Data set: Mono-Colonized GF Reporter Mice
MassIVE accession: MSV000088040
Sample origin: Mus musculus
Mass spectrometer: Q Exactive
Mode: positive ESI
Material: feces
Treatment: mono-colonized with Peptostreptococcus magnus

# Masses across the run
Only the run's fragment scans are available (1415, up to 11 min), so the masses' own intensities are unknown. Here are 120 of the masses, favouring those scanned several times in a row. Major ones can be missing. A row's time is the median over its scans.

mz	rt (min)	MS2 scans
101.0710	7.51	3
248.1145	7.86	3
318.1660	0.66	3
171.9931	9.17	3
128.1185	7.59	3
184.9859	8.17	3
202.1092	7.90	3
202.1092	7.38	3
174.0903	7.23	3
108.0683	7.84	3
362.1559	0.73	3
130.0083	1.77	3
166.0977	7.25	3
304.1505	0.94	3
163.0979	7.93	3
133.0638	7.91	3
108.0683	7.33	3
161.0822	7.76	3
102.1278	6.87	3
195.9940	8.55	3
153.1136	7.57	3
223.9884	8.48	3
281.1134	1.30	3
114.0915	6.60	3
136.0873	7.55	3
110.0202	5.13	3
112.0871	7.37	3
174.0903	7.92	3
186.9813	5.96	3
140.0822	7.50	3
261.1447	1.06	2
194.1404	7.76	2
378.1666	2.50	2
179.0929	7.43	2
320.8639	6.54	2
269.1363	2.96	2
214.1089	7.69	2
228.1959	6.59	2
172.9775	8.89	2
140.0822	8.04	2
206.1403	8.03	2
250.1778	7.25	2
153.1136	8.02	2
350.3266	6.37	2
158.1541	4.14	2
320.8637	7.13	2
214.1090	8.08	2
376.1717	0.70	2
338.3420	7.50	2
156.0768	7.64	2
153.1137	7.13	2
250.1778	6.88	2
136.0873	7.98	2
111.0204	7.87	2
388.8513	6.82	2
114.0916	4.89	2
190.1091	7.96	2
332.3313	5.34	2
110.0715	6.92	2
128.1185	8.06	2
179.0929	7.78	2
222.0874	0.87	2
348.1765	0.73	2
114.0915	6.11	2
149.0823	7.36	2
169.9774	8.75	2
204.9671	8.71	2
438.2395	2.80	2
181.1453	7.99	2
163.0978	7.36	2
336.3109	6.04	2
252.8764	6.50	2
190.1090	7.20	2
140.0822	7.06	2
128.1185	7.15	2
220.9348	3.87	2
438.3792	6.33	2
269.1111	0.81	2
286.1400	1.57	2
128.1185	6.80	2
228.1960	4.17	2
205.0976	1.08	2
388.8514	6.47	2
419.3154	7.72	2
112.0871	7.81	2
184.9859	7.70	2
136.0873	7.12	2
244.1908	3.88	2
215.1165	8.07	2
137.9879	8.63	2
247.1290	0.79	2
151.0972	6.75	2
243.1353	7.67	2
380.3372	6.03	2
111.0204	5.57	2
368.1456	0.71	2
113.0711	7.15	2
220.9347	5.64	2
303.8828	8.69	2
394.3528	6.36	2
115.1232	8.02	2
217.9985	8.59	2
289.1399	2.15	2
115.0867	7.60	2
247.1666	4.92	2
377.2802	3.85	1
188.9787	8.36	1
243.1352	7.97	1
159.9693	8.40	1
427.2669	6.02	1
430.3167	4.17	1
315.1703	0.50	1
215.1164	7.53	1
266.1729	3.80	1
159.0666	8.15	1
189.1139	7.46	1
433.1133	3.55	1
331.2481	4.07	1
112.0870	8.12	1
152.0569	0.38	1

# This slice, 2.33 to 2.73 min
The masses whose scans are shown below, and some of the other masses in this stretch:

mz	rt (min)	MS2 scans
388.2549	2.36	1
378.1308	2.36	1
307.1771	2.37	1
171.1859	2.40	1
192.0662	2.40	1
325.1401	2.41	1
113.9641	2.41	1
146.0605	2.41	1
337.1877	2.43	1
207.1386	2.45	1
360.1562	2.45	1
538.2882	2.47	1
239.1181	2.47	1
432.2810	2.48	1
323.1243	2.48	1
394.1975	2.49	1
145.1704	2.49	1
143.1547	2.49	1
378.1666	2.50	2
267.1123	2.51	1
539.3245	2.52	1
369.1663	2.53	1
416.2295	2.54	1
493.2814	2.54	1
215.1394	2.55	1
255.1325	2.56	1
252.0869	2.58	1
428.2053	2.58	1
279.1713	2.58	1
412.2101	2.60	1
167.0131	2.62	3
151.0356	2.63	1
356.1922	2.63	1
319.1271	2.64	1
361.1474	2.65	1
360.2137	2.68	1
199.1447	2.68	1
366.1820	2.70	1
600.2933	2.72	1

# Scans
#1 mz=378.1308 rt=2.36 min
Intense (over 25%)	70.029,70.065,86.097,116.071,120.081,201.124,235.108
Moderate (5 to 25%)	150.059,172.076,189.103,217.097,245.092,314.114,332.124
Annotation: Best ion formula, uncertain: C17H20N3O7+. This scan alone may not settle the call. Estimated probability 0.85.
Structure candidates for C17H19N3O7 [M+H]+, most likely first: 12% O=C(O)CC(NC(=O)CC1NC(=O)C(Cc2ccccc2)NC1=O)C(=O)O; 3% O=C(O)CC1NC(=O)C(CC(=O)O)NC(=O)C(Cc2ccccc2)NC1=O (in silico); 85% none of these
Annotated peaks: 332.124: C16H18N3O5+ loss of CH2O2; 314.114: C16H16N3O4+ loss of CH2O2 + H2O; 245.092: C13H13N2O3+; 235.108: C12H15N2O3+; 217.097: C12H13N2O2+; 189.103: C11H13N2O+; 172.076: C11H10NO+; 120.081: C8H10N+; 116.071: C5H10NO2+; 86.097: C5H12N+; 70.065: C4H8N+; 70.029: C3H4NO+

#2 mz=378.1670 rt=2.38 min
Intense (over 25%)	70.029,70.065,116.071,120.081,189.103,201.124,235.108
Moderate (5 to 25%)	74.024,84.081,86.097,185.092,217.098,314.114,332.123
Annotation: [M+H]+ of C18H23N3O6; a weak lead is Asp-Phe-Pro, NC(CC(=O)O)C(=O)NC(Cc1ccccc1)C(=O)N1CCCC1C(=O)O or something close to it. Estimated probability 0.66.
Annotated peaks: 314.114: C16H16N3O4+; 235.108: C12H15N2O3+; 217.098: C12H13N2O2+; 201.124: C9H17N2O3+; 189.103: C11H13N2O+; 185.092: C8H13N2O3+; 120.081: C8H10N+; 116.071: C5H10NO2+; 86.097: C5H12N+; 84.081: C5H10N+; 74.024: C2H4NO2+; 70.065: C4H8N+; 70.029: C3H4NO+

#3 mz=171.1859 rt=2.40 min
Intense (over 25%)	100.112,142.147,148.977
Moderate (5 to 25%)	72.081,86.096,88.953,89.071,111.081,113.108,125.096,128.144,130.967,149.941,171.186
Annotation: C10H23N2+; most likely C10H22N2 as [M+H]+. No structure assigned. Estimated probability 0.86.
Annotated peaks: 171.186: C10H23N2+ (precursor); 128.144: C8H18N+ loss of C2H5N; 113.108: C6H13N2+ loss of C4H10; 100.112: C6H14N+ loss of C4H9N; 86.096: C5H12N+ loss of C5H11N; 72.081: C4H10N+ loss of C6H13N

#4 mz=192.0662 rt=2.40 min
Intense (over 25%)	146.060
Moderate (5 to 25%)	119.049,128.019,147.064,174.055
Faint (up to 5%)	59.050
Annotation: [M+H]+ of C10H9NO3; best candidate, uncertain: 5-hydroxyindole-3-acetic acid, O=C(O)Cc1c[nH]c2ccc(O)cc12. Estimated probability 0.55. Class: Indoles and derivatives.
Structure candidates for C10H9NO3 [M+H]+, most likely first: 55% 5-hydroxyindole-3-acetic acid, O=C(O)Cc1c[nH]c2ccc(O)cc12; 7% (2-oxo-2,3-dihydro-1H-indol-3-yl)acetic acid, O=C(O)CC1C(O)=Nc2ccccc21; 38% none of these
Annotated peaks: 174.055: C10H8NO2+ loss of H2O; 146.060: C9H8NO+ loss of CH2O2; 119.049: C8H7O+ loss of C2H3NO2

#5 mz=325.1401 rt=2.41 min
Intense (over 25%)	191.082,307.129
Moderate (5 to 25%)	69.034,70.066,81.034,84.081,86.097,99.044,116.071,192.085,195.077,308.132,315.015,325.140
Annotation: [M+H]+ of C15H20N2O6, probably Quinoxalinedione + 2Methyl +, Cc1cc2[nH]c(=O)c(=O)n(CC(O)C(O)C(O)CO)c2cc1C. Estimated probability 0.80. Class: Diazanaphthalenes.
Structure candidates for C15H20N2O6 [M+H]+, most likely first: 80% Quinoxalinedione + 2Methyl +, Cc1cc2[nH]c(=O)c(=O)n(CC(O)C(O)C(O)CO)c2cc1C; 20% none of these
Annotated peaks: 325.140: C15H21N2O6+ (precursor); 307.129: C15H19N2O5+ loss of H2O; 195.077: C9H11N2O3+; 191.082: C10H11N2O2+; 116.071: C5H10NO2+; 99.044: C5H7O2+; 86.097: C5H12N+; 84.081: C5H10N+; 81.034: C5H5O+; 70.066: C4H8N+; 69.034: C4H5O+

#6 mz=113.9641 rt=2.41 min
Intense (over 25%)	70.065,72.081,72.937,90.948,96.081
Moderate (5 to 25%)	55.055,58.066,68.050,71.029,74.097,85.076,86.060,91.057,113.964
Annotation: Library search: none. No confident formula.

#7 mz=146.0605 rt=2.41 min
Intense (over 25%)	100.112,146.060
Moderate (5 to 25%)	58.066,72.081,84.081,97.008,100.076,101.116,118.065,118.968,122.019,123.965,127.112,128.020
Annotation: Composition C9H8NO+; not identified further. This scan alone may not settle the call. Much of the strong signal is not assigned to this ion.

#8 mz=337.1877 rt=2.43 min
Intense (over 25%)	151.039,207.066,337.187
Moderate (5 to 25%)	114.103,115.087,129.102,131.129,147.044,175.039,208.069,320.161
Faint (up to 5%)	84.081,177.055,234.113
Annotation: [M+H]+ of C16H24N4O4; probably Sinapoylagmatine, COc1cc(C=CC(=O)NCCCCN=C(N)N)cc(OC)c1O or a near isomer. Estimated probability 0.83.
Structure candidates for C16H24N4O4 [M+H]+, most likely first: 42% Sinapoylagmatine, COc1cc(C=CC(=O)NCCCCN=C(N)N)cc(OC)c1O; 58% none of these
Annotated peaks: 337.187: C16H25N4O4+ (precursor); 320.161: C16H22N3O4+ loss of NH3; 234.113: C13H16NO3+; 207.066: C11H11O4+; 177.055: C10H9O3+; 175.039: C10H7O3+; 151.039: C8H7O3+; 147.044: C9H7O2+; 131.129: C5H15N4+; 129.102: C6H13N2O+; 115.087: C5H11N2O+; 114.103: C5H12N3+; 84.081: C5H10N+

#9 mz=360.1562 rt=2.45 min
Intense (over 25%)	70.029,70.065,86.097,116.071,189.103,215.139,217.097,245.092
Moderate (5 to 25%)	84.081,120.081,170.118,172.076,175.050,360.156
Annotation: Comes out with scan 2, and the two masses fit one molecule, C18H23N3O6, as [M+H]+ there and [M+H-H2O]+ here. So this ion is probably C18H22N3O5+.
Annotated peaks: 360.156: C18H22N3O5+ (precursor); 245.092: C13H13N2O3+; 217.097: C12H13N2O2+; 189.103: C11H13N2O+; 175.050: C9H7N2O2+; 172.076: C11H10NO+; 170.118: C9H16NO2+; 120.081: C8H10N+; 116.071: C5H10NO2+; 86.097: C5H12N+; 84.081: C5H10N+; 70.065: C4H8N+; 70.029: C3H4NO+

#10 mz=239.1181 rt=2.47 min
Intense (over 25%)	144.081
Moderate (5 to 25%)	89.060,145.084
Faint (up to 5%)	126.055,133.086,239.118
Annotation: Best ion formula, uncertain: C15H15N2O+. Estimated probability 0.62.
Structure candidates for C15H14N2O [M+H]+, most likely first: 11% O=c1ccccn1CCc1c[nH]c2ccccc12 (in silico); 5% 1-[2-(1H-indol-3-yl)ethyl]pyrrole-2-carbaldehyde, O=Cc1cccn1CCc1c[nH]c2ccccc12; 84% none of these
Annotated peaks: 239.118: C15H15N2O+ (precursor); 144.081: C10H10N+ loss of C5H5NO

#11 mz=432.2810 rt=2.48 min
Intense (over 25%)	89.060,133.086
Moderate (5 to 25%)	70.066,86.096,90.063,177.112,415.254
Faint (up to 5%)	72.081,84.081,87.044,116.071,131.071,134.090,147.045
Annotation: [M+NH4]+ of C18H38O10, probably Nonaethylene glycol, OCCOCCOCCOCCOCCOCCOCCOCCOCCO. Estimated probability 0.85. Class: Organooxygen compounds.
Structure candidates for C18H38O10 [M+NH4]+, most likely first: 85% Nonaethylene glycol, OCCOCCOCCOCCOCCOCCOCCOCCOCCO; 15% none of these
Annotated peaks: 415.254: C18H39O10+ loss of NH3; 177.112: C8H17O4+; 133.086: C6H13O3+; 89.060: C4H9O2+

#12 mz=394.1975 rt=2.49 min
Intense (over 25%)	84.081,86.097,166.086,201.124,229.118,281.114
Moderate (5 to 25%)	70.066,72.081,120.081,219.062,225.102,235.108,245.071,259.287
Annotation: C19H28N3O6+; most likely C19H27N3O6 as [M+H]+. No structure assigned. Estimated probability 0.97.
Structure candidates for C19H27N3O6 [M+H]+, most likely first: 16% Ile-Asp-Phe, CCC(C)C(N)C(=O)NC(CC(=O)O)C(=O)NC(Cc1ccccc1)C(=O)O; 84% none of these
Annotated peaks: 281.114: C13H17N2O5+; 235.108: C12H15N2O3+; 229.118: C10H17N2O4+; 219.062: C7H11N2O6+; 201.124: C9H17N2O3+; 166.086: C9H12NO2+; 120.081: C8H10N+; 86.097: C5H12N+; 84.081: C5H10N+; 72.081: C4H10N+; 70.066: C4H8N+

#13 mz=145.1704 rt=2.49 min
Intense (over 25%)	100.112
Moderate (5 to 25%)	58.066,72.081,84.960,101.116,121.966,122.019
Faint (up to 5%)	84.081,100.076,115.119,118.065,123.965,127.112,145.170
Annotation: C8H21N2+; most likely C8H20N2 as [M+H]+. No structure assigned. Estimated probability 0.90. Class: Organonitrogen compounds.
Structure candidates for C8H20N2 [M+H]+, most likely first: 22% N,N'-diethylbutane-1,4-diamine, CCNCCCCNCC; 78% none of these
Annotated peaks: 145.170: C8H21N2+ (precursor); 100.112: C6H14N+ loss of C2H7N; 72.081: C4H10N+ loss of C4H11N; 58.066: C3H8N+ loss of C5H13N

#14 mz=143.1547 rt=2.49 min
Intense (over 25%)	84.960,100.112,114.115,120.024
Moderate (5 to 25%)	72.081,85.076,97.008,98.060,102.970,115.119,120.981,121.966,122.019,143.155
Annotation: C8H19N2+; most likely C8H18N2 as [M+H]+. No structure assigned. Estimated probability 0.74.
Annotated peaks: 143.155: C8H19N2+ (precursor); 100.112: C6H14N+ loss of C2H5N; 85.076: C4H9N2+ loss of C4H10; 72.081: C4H10N+ loss of C4H9N

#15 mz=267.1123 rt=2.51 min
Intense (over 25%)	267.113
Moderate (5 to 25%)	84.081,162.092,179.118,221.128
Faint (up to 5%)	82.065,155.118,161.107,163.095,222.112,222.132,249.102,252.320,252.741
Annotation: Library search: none. No confident formula. Precursor loses H2O to 249.102. Low-mass fragments fit 161.107 C10H13N2+, 155.118 C8H15N2O+, 84.081 C5H10N+, 82.065 C5H8N+. Commonly read as 84.081 (lysine or pipecolate immonium), though other structures fit.

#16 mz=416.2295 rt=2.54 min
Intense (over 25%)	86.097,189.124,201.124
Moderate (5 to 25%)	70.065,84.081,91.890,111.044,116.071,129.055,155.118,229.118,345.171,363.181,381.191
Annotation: Best ion formula, uncertain: C21H30N5O4+. Estimated probability 0.57.
Annotated peaks: 363.181: C21H23N4O2+ loss of 2 H2O + NH3; 345.171: C21H21N4O+; 229.118: C10H17N2O4+; 201.124: C9H17N2O3+; 189.124: C8H17N2O3+; 155.118: C8H15N2O+; 129.055: C6H9O3+; 116.071: C5H10NO2+; 111.044: C6H7O2+; 86.097: C5H12N+; 84.081: C5H10N+; 70.065: C4H8N+

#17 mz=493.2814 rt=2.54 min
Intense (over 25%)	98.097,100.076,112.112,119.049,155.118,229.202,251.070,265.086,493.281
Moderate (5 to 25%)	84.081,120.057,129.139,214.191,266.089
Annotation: [M+H]+ of C28H36N4O4; a weak lead is O=C1C2c3cc(ccc3OC2c2ccc(O)cc2)C2CC(O)=NCCCN1CCCCNCCCN2 or something close to it. Estimated probability 0.52. Class: 2-arylbenzofuran flavonoids.
Structure candidates for C28H36N4O4 [M+H]+, most likely first: 35% O=C1C2c3cc(ccc3OC2c2ccc(O)cc2)C2CC(O)=NCCCN1CCCCNCCCN2; 12% O=C1CC2NCCCNCCCCN(CCCN1)C(=O)C=Cc1ccc(O)c(c1)Oc1ccc2cc1; 11% O=C1CC2NCCCNCCCCN(CCCN1)C(=O)C1c3c(cccc32)OC1c1ccc(O)cc1; 6% O=C1CC2NCCCCNCCCN(CCCN1)C(=O)C1c3cc2ccc3OC1c1ccc(O)cc1; 36% none of these
Annotated peaks: 493.281: C28H37N4O4+ (precursor); 265.086: C17H13O3+; 251.070: C16H11O3+; 229.202: C11H25N4O+; 214.191: C11H24N3O+; 155.118: C8H15N2O+; 129.139: C7H17N2+; 120.057: C8H8O+•; 119.049: C8H7O+; 112.112: C7H14N+; 100.076: C5H10NO+; 98.097: C6H12N+; 84.081: C5H10N+

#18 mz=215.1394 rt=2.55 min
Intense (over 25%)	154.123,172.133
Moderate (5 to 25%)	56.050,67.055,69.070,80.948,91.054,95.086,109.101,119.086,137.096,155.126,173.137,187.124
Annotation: [M+H]+ of C10H18N2O3, probably Dethiobiotin, CC1NC(=O)NC1CCCCCC(=O)O. Estimated probability 0.77.
Structure candidates for C10H18N2O3 [M+H]+, most likely first: 77% Dethiobiotin, CC1NC(=O)NC1CCCCCC(=O)O; 23% none of these
Annotated peaks: 172.133: C9H18NO2+ loss of HNCO; 154.123: C9H16NO+ loss of CH3NO2; 137.096: C9H13O+ loss of CH6N2O2; 119.086: C9H11+; 109.101: C8H13+; 95.086: C7H11+; 91.054: C7H7+; 69.070: C5H9+; 67.055: C5H7+; 56.050: C3H6N+

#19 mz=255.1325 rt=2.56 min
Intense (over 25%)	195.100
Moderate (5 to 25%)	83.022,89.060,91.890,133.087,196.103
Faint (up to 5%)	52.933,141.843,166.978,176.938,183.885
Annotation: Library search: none. No confident formula. Low-mass fragments fit 133.087 C6H13O3+, 89.060 C4H9O2+.

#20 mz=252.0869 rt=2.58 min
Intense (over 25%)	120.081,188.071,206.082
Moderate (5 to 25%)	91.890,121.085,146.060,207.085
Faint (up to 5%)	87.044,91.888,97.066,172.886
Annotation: [M+H]+ of C12H13NO5, probably n-carboxyacetyl-d-phenylalanine, O=C(O)CC(=O)NC(Cc1ccccc1)C(=O)O. Estimated probability 0.74. Class: Carboxylic acids and derivatives.
Structure candidates for C12H13NO5 [M+H]+, most likely first: 74% n-carboxyacetyl-d-phenylalanine, O=C(O)CC(=O)NC(Cc1ccccc1)C(=O)O; 26% none of these
Annotated peaks: 206.082: C11H12NO3+ loss of CH2O2; 188.071: C11H10NO2+ loss of CH2O2 + H2O; 146.060: C9H8NO+; 120.081: C8H10N+ phenylalanine immonium

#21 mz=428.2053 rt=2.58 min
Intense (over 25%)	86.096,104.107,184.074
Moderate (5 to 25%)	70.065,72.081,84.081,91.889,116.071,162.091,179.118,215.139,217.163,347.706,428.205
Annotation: Tentatively the lipid LPC 9:1;O2 (C17H34NO9P, [M+H]+). Estimated probability 0.62.
Annotated peaks: 428.205: C17H35NO9P+ (precursor); 184.074: C5H15NO4P+; 162.091: C10H12NO+; 116.071: C5H10NO2+; 104.107: C5H14NO+; 86.096: C5H12N+; 84.081: C5H10N+; 72.081: C4H10N+; 70.065: C4H8N+

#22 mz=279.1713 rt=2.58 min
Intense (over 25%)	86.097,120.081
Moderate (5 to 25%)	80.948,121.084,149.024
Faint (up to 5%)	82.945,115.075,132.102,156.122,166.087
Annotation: [M+H]+ of C15H22N2O3; a weak lead is H-Phe-Leu-OH, CC(C)CC(NC(=O)C(N)Cc1ccccc1)C(=O)O or something close to it. Estimated probability 0.54.
Annotated peaks: 149.024: C8H5O3+; 132.102: C6H14NO2+; 120.081: C8H10N+; 115.075: C6H11O2+; 86.097: C5H12N+

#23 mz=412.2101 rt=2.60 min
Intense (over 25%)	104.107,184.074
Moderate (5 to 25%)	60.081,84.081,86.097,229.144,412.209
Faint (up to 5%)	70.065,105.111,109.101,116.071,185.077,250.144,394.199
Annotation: Tentatively the lipid LPC 9:1;O (C17H34NO8P, [M+H]+). Estimated probability 0.74.
Annotated peaks: 412.209: C17H35NO8P+ (precursor); 229.144: C12H21O4+; 184.074: C5H15NO4P+; 116.071: C5H10NO2+; 104.107: C5H14NO+; 86.097: C5H12N+; 84.081: C5H10N+; 70.065: C4H8N+; 60.081: C3H10N+

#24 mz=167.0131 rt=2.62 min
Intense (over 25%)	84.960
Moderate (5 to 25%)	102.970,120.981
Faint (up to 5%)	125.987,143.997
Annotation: Likely inorganic or metal-containing ion. Estimated probability 0.80.

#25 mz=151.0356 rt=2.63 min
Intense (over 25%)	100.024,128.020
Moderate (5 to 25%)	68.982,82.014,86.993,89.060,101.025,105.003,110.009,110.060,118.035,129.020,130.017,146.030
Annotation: Likely magnesium adduct ion: MgC5H7N2O2+. Estimated probability 0.79.

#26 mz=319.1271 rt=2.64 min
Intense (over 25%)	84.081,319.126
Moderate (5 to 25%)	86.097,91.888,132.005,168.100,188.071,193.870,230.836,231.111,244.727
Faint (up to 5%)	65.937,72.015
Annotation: Best ion formula, uncertain: C14H20N2NaO5+. This scan alone may not settle the call. Estimated probability 0.79.
Annotated peaks: 319.126: C14H20N2NaO5+ (precursor); 231.111: C11H16N2NaO2+ loss of C3H4O3; 188.071: C11H10NO2+; 168.100: C7H15NNaO2+; 132.005: C5H3NNaO2+; 86.097: C5H12N+; 84.081: C5H10N+

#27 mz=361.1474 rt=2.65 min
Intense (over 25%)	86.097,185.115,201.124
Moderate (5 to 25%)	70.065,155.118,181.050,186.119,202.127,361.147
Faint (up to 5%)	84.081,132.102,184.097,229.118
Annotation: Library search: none. No confident formula. Precursor loses C6H8O6 to 185.115. Low-mass fragments fit 155.118 C8H15N2O+, 86.097 C5H12N+, 70.065 C4H8N+. Commonly read as 86.097 (leucine or isoleucine immonium), though other structures fit.

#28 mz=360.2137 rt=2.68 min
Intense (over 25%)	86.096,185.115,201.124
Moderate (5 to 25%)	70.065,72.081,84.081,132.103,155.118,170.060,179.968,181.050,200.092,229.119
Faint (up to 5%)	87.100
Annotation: [M+H]+ of C16H29N3O6; a weak lead is Leu-Asp-Ile, CCC(C)C(NC(=O)C(CC(=O)O)NC(=O)C(N)CC(C)C)C(=O)O or something close to it. Estimated probability 0.51.
Annotated peaks: 229.119: C10H17N2O4+; 201.124: C9H17N2O3+; 200.092: C9H14NO4+; 181.050: C9H9O4+; 170.060: C11H8NO+; 155.118: C8H15N2O+; 132.103: C6H14NO2+; 86.096: C5H12N+; 84.081: C5H10N+; 72.081: C4H10N+; 70.065: C4H8N+

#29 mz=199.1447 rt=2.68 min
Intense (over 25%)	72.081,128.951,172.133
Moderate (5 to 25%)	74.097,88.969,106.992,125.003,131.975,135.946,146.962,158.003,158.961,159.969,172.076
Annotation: Best ion formula, uncertain: C10H19N2O2+. Estimated probability 0.51.
Annotated peaks: 172.133: C9H18NO2+ loss of HCN; 74.097: C4H12N+; 72.081: C4H10N+

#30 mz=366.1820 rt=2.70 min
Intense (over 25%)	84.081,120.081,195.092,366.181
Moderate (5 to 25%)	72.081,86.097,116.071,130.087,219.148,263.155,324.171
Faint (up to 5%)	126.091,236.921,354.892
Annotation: C21H24N3O3+; most likely C21H23N3O3 as [M+H]+. No structure assigned. This scan alone may not settle the call. Estimated probability 0.79.
Structure candidates for C21H23N3O3 [M+H]+, most likely first: 14% CC(=O)NC(CCCCNc1c2ccccc2nc2ccccc12)C(=O)O (in silico); 86% none of these
Annotated peaks: 366.181: C21H24N3O3+ (precursor); 324.171: C19H22N3O2+ loss of C2H2O; 263.155: C18H19N2+; 195.092: C13H11N2+; 130.087: C6H12NO2+; 126.091: C7H12NO+; 120.081: C8H10N+; 116.071: C5H10NO2+; 86.097: C5H12N+; 84.081: C5H10N+; 72.081: C4H10N+

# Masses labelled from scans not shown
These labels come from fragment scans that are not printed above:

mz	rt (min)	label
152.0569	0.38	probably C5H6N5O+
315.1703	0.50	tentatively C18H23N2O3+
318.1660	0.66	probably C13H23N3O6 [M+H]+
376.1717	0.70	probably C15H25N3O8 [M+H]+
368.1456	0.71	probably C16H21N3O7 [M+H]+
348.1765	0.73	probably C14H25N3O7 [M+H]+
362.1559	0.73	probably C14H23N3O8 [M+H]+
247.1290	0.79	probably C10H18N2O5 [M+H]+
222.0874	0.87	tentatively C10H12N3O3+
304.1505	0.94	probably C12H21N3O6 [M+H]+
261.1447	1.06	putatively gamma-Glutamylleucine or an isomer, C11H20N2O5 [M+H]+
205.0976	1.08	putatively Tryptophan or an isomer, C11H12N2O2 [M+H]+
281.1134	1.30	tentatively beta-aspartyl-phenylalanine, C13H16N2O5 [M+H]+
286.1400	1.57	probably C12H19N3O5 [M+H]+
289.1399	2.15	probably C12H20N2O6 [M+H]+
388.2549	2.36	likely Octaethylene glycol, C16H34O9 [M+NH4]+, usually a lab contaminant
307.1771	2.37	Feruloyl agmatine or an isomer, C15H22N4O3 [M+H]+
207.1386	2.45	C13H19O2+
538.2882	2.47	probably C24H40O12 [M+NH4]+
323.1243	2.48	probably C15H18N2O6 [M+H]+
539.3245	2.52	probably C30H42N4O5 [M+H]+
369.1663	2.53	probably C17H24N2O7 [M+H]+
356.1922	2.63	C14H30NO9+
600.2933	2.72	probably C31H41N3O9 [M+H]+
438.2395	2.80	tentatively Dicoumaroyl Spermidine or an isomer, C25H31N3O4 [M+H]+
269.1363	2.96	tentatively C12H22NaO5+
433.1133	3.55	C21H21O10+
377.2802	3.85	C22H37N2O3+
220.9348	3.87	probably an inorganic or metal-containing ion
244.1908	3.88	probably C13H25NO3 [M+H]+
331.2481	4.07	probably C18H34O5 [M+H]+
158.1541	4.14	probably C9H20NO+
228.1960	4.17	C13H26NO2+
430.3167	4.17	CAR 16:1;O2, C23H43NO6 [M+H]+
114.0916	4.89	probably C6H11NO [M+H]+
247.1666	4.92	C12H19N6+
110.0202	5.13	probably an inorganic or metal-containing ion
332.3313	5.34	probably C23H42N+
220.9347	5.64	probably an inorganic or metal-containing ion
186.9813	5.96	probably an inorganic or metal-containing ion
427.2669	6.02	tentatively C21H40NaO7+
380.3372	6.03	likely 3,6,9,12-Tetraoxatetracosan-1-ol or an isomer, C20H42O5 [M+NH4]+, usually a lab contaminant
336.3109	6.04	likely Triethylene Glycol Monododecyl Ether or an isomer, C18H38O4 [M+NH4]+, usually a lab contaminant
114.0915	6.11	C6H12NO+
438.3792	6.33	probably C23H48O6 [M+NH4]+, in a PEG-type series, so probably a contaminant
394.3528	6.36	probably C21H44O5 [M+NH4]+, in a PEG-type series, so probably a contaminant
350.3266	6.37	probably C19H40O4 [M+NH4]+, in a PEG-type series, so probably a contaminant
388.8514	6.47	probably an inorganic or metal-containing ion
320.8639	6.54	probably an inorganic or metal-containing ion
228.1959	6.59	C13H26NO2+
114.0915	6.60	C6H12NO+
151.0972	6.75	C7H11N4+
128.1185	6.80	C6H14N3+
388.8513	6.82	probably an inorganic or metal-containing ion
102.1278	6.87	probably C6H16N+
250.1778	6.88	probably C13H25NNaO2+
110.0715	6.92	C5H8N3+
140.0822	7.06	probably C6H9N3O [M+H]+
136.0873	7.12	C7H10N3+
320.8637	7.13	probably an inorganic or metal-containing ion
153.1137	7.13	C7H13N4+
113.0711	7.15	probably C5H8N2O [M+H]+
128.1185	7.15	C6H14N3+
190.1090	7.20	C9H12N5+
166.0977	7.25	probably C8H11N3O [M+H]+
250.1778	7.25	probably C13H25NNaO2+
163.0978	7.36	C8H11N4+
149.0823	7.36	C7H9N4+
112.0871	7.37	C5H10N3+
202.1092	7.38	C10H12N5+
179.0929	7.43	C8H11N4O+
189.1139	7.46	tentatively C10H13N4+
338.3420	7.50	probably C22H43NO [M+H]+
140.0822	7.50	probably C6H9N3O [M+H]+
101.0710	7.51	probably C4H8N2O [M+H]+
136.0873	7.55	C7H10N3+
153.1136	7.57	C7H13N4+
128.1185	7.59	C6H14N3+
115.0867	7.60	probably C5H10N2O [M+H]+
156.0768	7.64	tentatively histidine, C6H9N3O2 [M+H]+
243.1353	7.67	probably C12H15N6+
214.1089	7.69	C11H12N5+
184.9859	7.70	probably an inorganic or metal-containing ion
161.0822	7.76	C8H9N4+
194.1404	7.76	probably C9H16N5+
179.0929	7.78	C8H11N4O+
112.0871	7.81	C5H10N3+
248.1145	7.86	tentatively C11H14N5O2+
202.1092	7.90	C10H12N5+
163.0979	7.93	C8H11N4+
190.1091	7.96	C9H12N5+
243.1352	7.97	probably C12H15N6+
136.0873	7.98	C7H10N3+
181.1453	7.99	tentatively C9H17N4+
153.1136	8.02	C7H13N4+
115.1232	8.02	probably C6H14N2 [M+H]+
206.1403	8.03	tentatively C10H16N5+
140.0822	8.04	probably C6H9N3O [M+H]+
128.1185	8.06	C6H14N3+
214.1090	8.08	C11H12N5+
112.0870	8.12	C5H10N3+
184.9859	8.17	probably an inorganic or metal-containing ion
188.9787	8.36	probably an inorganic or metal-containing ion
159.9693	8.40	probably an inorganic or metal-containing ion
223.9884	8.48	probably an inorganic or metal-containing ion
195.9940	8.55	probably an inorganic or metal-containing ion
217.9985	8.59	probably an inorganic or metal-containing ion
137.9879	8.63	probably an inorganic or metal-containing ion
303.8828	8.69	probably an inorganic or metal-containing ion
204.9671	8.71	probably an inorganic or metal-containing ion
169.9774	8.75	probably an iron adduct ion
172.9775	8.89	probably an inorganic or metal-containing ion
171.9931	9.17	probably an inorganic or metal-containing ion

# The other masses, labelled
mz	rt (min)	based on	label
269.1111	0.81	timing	probably [M+Na]+ of the molecule that gives 247.1290 (C10H18N2O5)
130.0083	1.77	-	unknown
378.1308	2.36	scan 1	tentatively C17H20N3O7+
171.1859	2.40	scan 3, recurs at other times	probably C10H22N2 [M+H]+ (perhaps background, or a peak's tail)
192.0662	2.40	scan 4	tentatively 5-hydroxyindole-3-acetic acid, C10H9NO3 [M+H]+
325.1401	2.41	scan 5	likely Quinoxalinedione + 2Methyl +, C15H20N2O6 [M+H]+
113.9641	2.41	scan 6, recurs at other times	unknown (perhaps background, or a peak's tail)
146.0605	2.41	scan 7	probably C9H8NO+ (the spectrum may be mixed)
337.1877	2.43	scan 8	likely Sinapoylagmatine or an isomer, C16H24N4O4 [M+H]+
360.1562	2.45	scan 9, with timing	probably [M+H-H2O]+ of the molecule that gives 378.1666 (tentatively Asp-Phe-Pro or an isomer)
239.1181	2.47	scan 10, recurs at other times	tentatively C15H15N2O+ (perhaps background, or a peak's tail)
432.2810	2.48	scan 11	likely Nonaethylene glycol, C18H38O10 [M+NH4]+, usually a lab contaminant
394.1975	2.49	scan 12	probably C19H27N3O6 [M+H]+
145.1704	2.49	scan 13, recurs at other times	probably C8H20N2 [M+H]+ (perhaps background, or a peak's tail)
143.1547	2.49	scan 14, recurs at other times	probably C8H18N2 [M+H]+ (perhaps background, or a peak's tail)
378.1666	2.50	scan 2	tentatively Asp-Phe-Pro or an isomer, C18H23N3O6 [M+H]+
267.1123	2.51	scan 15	unknown
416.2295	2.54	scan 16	tentatively C21H30N5O4+
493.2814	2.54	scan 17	tentatively O=C1C2c3cc(ccc3OC2c2ccc(O)cc2)C2CC(O)=NCCCN1CCCCNCCCN2 or an isomer, C28H36N4O4 [M+H]+
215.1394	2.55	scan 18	likely Dethiobiotin, C10H18N2O3 [M+H]+
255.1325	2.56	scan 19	unknown
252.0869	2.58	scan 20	likely n-carboxyacetyl-d-phenylalanine, C12H13NO5 [M+H]+
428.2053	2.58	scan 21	tentatively LPC 9:1;O2, C17H34NO9P [M+H]+
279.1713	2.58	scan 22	tentatively H-Phe-Leu-OH or an isomer, C15H22N2O3 [M+H]+
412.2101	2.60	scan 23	tentatively LPC 9:1;O, C17H34NO8P [M+H]+
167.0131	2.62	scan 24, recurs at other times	probably an inorganic or metal-containing ion (perhaps background, or a peak's tail)
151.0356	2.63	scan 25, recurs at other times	probably a magnesium adduct ion (perhaps background, or a peak's tail)
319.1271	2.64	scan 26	tentatively C14H20N2NaO5+
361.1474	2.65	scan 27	unknown
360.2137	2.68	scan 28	tentatively Leu-Asp-Ile or an isomer, C16H29N3O6 [M+H]+
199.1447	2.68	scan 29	tentatively C10H19N2O2+
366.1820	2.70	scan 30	probably C21H23N3O3 [M+H]+
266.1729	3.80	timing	probably [M+Na]+ of the molecule that gives 244.1908 (C13H25NO3)
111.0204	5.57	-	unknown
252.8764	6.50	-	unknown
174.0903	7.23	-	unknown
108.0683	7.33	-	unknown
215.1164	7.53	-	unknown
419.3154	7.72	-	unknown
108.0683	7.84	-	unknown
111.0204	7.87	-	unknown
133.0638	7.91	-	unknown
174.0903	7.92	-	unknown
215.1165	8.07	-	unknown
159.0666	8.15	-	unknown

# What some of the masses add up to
- At 0.79 min, 2 masses probably come from one molecule, C10H18N2O5: 247.1290 [M+H]+ and 269.1111 [M+Na]+.
- At 2.50 min, 2 masses probably come from one molecule, tentatively Asp-Phe-Pro or an isomer (C18H23N3O6): 378.1666 [M+H]+ and 360.1562 [M+H-H2O]+.
- At 3.88 min, 2 masses probably come from one molecule, C13H25NO3: 244.1908 [M+H]+ and 266.1729 [M+Na]+.